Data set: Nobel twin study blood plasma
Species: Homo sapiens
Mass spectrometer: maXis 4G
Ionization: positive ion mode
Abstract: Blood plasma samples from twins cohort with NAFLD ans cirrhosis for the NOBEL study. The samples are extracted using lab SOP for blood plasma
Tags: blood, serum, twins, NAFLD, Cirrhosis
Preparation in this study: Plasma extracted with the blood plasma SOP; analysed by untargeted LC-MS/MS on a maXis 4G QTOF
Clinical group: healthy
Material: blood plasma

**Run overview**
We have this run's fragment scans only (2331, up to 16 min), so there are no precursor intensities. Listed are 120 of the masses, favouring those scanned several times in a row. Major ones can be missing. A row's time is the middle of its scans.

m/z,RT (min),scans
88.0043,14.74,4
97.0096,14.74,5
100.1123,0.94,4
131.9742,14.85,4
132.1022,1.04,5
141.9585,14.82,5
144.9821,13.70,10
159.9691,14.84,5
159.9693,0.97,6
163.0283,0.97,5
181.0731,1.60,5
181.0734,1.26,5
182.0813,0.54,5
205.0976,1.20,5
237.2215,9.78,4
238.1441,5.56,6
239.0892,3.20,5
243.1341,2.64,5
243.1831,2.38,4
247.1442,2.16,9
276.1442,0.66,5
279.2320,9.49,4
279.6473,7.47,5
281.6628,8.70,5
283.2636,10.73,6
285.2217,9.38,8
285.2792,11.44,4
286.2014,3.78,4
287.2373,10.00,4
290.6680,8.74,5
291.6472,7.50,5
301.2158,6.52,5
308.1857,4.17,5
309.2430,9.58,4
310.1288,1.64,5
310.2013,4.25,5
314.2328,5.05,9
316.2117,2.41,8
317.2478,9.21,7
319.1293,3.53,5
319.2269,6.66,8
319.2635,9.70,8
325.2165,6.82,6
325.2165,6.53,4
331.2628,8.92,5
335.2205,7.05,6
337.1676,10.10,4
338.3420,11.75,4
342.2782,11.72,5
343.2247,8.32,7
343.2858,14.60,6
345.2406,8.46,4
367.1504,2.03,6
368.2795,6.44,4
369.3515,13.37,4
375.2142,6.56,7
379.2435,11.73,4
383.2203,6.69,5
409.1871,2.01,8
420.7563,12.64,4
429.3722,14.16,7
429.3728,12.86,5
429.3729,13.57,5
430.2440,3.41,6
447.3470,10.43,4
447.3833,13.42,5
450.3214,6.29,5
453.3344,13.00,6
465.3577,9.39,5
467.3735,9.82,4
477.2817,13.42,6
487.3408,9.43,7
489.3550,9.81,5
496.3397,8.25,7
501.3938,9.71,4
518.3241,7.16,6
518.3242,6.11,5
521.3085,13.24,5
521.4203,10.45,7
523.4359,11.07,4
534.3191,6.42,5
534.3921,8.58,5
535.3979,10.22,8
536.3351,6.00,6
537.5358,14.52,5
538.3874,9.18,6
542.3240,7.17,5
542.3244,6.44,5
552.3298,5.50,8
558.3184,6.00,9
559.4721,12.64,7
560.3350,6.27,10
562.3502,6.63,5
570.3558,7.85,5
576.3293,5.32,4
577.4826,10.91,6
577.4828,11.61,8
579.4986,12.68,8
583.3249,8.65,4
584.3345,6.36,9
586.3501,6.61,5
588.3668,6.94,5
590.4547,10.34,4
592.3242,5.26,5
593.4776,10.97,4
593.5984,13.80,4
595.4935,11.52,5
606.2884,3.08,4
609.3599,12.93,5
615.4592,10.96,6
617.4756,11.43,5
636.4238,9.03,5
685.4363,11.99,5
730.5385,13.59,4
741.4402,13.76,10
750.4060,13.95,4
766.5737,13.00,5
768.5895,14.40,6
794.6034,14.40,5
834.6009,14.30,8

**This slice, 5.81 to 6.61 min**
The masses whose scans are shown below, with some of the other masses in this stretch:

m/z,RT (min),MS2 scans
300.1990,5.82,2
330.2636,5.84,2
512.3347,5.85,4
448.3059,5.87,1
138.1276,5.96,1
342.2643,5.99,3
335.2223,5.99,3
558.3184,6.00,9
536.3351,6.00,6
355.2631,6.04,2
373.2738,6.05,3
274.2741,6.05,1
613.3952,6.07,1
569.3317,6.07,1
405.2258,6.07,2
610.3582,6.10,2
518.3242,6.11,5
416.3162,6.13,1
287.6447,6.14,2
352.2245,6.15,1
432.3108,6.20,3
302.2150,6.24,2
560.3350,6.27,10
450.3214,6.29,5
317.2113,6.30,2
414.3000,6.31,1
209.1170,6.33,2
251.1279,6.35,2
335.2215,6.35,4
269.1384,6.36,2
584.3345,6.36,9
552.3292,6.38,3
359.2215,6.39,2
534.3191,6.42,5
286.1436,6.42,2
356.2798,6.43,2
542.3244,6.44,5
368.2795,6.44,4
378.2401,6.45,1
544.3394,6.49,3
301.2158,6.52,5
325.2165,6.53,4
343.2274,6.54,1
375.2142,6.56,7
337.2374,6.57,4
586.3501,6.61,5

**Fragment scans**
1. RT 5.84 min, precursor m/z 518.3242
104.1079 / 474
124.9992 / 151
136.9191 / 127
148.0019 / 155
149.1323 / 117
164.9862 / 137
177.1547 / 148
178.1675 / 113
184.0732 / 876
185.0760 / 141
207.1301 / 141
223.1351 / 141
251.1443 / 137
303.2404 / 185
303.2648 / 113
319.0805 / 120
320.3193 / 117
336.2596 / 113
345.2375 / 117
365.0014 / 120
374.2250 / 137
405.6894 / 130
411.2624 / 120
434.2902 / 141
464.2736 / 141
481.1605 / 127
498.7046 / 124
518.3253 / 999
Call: Level 3: LPC 18:3 | C26H48NO7P | [M+H]+. Double-bond position and branching are not determined.

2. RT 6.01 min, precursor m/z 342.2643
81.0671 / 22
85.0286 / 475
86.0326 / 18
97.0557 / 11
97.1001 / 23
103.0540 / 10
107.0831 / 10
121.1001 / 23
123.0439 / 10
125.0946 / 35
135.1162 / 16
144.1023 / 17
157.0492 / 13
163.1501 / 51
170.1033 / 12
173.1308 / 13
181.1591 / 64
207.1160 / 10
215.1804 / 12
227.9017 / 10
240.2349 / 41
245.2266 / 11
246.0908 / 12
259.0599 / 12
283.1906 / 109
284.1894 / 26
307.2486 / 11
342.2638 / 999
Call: [M+H]+ of CAR 12:1, C19H35NO4 (rule-based lipid annotation). The chain is known only by its carbons and double bonds.

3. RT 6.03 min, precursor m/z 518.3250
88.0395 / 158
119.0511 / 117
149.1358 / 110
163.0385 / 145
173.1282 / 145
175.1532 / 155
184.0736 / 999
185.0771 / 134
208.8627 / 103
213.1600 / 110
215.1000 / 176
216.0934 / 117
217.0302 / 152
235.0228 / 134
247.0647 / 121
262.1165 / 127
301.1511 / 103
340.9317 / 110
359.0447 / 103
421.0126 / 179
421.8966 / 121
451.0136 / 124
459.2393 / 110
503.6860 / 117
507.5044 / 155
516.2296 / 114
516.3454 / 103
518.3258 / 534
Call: Level 3: LPC 18:3 | C26H48NO7P | [M+H]+. The chain is known only by its carbons and double bonds.

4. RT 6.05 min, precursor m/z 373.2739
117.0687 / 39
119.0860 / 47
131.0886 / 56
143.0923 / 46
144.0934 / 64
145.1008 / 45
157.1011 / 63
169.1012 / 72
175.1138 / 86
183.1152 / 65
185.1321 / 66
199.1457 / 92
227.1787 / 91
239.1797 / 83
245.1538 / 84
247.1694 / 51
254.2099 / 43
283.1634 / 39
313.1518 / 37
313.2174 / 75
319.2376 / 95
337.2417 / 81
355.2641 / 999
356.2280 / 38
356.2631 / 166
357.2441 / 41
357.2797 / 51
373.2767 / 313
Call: The ion is C24H37O3+. Likely class: Steroids and steroid derivatives.

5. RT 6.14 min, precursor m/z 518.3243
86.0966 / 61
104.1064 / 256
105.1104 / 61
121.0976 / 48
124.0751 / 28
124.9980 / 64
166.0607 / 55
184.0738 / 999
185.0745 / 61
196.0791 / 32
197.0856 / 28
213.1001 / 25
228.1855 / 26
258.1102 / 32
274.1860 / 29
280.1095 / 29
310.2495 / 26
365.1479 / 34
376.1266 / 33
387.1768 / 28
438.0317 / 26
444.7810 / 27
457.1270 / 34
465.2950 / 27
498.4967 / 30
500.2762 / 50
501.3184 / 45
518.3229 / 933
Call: LPC 18:3, C26H48NO7P, [M+H]+; lysophosphatidylcholine by its class-specific fragments.

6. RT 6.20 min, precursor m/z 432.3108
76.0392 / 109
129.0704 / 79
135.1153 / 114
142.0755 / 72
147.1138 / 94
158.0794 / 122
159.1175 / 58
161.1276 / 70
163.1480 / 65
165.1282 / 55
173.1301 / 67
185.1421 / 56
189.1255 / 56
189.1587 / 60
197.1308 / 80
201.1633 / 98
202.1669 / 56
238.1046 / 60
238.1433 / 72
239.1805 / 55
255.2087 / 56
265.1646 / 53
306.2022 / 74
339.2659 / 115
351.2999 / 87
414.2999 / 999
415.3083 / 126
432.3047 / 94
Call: The ion is C26H42NO4+.

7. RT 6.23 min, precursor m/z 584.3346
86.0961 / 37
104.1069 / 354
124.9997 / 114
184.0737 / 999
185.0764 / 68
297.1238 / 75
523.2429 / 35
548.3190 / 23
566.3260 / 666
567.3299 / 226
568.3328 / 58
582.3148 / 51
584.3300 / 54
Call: C30H51NO8P+; most likely C30H50NO8P as [M+H]+. No structure assigned. Likely class: Glycerophospholipids.

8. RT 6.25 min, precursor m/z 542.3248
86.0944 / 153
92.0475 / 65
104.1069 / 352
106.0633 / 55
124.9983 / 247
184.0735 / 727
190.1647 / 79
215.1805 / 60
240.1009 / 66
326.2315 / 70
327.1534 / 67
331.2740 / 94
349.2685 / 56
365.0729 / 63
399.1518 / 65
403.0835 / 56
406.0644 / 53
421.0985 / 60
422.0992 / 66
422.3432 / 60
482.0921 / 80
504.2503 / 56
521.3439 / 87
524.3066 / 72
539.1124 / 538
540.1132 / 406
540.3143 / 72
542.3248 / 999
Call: lysophosphatidylcholine; LPC 20:5; C28H48NO7P; [M+H]+. The chain is known only by its carbons and double bonds.

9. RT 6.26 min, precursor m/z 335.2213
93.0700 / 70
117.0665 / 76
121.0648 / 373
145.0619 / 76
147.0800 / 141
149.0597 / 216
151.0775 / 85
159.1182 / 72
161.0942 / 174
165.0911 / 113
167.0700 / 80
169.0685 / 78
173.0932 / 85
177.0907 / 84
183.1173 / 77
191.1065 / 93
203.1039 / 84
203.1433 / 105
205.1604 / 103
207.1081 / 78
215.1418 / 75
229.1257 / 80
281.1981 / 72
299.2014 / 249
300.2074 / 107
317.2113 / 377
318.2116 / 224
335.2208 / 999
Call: The ion is C20H31O4+.

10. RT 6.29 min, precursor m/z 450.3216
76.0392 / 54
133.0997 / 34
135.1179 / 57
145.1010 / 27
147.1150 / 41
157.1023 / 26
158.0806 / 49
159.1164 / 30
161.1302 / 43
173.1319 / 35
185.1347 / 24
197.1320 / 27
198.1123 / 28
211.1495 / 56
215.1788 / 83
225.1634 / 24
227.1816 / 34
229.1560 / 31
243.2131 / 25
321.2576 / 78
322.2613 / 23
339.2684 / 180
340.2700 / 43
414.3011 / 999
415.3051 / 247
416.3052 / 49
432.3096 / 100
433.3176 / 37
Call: Glycoursodeoxycholic acid, CC(CCC(=O)NCC(=O)O)C1CCC2C3C(O)CC4CC(O)CCC4(C)C3CCC12C or a close isomer (C26H43NO5, [M+H]+). Likely class: Steroids and steroid derivatives.

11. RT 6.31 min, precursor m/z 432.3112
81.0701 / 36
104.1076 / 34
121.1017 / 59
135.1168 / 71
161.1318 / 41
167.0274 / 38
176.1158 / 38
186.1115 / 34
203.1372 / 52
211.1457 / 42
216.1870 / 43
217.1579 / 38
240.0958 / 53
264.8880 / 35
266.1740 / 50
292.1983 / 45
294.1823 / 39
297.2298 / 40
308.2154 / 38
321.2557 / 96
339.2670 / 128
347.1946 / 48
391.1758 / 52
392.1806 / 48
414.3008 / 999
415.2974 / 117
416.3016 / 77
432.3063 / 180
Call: The ion is C26H42NO4+.

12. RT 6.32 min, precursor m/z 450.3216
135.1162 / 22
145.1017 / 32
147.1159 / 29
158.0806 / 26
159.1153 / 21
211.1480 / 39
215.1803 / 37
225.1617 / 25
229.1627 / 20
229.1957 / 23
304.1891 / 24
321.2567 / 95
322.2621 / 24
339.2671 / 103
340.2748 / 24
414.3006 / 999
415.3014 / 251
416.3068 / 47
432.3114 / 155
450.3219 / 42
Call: C26H43NO5, seen as [M+H]+. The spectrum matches Glycoursodeoxycholic acid, CC(CCC(=O)NCC(=O)O)C1CCC2C3C(O)CC4CC(O)CCC4(C)C3CCC12C (MSI level 2). Ambiguous: Glycohyodeoxycholic acid (CC(CCC(=O)NCC(=O)O)C1CCC2C3CC(O)C4CC(O)CCC4(C)C3CCC12C) fits too. Class: Lipids and lipid-like molecules / Steroids and steroid derivatives.

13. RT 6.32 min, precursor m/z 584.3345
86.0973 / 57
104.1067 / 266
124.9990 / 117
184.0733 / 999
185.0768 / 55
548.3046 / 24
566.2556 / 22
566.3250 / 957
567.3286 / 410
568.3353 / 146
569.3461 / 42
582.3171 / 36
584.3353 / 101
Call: C30H51NO8P+; most likely C30H50NO8P as [M+H]+. No structure assigned. Likely class: Glycerophospholipids.

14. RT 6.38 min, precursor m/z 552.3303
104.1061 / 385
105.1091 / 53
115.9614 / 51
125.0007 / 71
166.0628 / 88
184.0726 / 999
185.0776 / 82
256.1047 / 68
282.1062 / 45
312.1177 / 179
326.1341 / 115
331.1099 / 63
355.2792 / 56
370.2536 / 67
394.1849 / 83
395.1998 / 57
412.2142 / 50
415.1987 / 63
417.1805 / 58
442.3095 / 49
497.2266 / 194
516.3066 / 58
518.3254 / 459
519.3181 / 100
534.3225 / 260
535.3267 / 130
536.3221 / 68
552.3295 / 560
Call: The ion is C26H51NO9P+.

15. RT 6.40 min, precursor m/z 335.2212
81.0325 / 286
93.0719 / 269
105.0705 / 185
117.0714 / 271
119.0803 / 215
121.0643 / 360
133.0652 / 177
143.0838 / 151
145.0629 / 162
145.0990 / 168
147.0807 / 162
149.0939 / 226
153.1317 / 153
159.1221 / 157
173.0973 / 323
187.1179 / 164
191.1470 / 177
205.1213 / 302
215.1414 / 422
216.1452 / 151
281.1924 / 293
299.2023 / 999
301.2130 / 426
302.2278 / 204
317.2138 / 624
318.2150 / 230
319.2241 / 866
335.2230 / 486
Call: Ion formula probably C20H31O4+.

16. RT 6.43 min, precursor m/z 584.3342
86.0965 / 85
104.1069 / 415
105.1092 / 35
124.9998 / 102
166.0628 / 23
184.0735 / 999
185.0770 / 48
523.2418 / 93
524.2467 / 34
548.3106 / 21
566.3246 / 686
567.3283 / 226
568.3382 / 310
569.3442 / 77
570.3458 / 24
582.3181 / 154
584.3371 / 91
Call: C30H51NO8P+; most likely C30H50NO8P as [M+H]+. No structure assigned. Likely class: Glycerophospholipids.

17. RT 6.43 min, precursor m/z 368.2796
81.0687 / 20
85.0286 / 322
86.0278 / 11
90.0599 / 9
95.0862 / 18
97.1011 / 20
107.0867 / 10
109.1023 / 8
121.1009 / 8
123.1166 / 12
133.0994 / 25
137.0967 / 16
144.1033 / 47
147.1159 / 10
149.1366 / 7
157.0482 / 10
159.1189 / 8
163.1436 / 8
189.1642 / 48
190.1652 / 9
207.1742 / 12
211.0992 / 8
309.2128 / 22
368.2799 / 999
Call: The ion is C21H38NO4+. Likely class: Fatty Acyls.

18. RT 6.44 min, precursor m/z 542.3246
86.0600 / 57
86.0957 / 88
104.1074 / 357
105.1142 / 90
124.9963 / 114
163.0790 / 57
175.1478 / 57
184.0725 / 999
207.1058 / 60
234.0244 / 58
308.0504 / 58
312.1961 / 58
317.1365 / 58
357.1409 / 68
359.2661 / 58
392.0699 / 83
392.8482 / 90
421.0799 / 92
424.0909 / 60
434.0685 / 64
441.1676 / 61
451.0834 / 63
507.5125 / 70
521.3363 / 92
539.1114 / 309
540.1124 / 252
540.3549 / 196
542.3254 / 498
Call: [M+H]+ of LPC 20:5, C28H48NO7P (rule-based lipid annotation). Double-bond position and branching are not determined.

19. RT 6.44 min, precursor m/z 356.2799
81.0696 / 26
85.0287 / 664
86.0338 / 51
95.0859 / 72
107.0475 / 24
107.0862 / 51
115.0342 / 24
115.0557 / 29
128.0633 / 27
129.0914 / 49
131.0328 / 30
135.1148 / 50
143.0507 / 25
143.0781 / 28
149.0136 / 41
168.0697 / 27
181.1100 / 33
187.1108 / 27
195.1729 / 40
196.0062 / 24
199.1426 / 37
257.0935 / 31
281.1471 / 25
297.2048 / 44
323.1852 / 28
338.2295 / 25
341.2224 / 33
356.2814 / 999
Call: The ion is C20H38NO4+. Likely class: Fatty Acyls.

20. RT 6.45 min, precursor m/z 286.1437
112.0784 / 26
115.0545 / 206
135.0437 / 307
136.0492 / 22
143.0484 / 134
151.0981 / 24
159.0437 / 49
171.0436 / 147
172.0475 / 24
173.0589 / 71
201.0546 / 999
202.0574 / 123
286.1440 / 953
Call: [M+H]+, C17H19NO3, O=C(C=CC=Cc1ccc2c(c1)OCO2)N1CCCCC1, Piperine [level 2] Stereochemistry is not determined. Compound class: Alkaloids and derivatives.

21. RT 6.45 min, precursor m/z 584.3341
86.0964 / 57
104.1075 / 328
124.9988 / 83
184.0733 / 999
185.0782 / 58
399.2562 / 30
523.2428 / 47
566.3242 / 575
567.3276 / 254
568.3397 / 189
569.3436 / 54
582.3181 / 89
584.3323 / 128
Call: C30H51NO8P+; most likely C30H50NO8P as [M+H]+. No structure assigned. Likely class: Glycerophospholipids.

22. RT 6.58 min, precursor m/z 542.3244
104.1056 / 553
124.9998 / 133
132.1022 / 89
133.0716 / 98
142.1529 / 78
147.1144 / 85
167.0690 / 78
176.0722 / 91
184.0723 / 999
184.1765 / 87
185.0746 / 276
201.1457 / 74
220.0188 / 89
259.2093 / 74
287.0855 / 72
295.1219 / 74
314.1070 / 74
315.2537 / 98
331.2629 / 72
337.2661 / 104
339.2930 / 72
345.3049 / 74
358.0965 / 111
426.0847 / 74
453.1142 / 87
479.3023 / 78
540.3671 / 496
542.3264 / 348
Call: lysophosphatidylcholine; LPC 20:5; C28H48NO7P; [M+H]+. The chain is known only by its carbons and double bonds.

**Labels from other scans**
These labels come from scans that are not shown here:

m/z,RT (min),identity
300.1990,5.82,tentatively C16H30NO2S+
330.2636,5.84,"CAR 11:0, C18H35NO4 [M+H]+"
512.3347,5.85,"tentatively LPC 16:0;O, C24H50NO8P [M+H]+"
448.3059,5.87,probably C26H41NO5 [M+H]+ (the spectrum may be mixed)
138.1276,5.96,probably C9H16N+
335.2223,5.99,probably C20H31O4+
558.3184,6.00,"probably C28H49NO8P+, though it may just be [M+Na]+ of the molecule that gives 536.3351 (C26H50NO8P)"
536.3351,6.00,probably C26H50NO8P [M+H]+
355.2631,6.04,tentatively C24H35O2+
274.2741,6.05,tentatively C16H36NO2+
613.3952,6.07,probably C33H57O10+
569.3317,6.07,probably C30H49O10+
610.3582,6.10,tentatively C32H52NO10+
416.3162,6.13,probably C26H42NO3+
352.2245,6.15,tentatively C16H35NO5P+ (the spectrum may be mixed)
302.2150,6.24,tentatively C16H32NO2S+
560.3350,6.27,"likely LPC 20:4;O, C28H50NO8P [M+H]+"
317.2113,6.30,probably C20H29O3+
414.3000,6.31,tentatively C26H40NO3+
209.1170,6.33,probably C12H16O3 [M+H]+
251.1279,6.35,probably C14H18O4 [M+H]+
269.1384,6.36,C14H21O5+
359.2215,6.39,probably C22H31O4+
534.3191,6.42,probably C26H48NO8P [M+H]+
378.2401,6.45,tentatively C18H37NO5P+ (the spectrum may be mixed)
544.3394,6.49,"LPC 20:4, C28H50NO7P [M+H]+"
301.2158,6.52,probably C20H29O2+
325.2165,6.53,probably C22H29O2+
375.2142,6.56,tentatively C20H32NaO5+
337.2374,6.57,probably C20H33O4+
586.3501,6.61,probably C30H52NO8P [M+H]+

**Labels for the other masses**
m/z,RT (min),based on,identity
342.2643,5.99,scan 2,"CAR 12:1, C19H35NO4 [M+H]+"
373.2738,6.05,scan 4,C24H37O3+
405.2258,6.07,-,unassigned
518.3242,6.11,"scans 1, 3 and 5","LPC 18:3, C26H48NO7P [M+H]+"
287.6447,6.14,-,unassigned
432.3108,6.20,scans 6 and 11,C26H42NO4+
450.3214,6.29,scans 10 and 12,"Glycoursodeoxycholic acid or an isomer, C26H43NO5 [M+H]+"
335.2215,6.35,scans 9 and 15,C20H31O4+
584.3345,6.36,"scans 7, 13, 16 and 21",probably C30H50NO8P [M+H]+
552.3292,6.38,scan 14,C26H51NO9P+
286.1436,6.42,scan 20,"putatively Piperine, C17H19NO3 [M+H]+"
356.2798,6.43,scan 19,C20H38NO4+
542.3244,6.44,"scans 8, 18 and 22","LPC 20:5, C28H48NO7P [M+H]+"
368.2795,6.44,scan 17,C21H38NO4+
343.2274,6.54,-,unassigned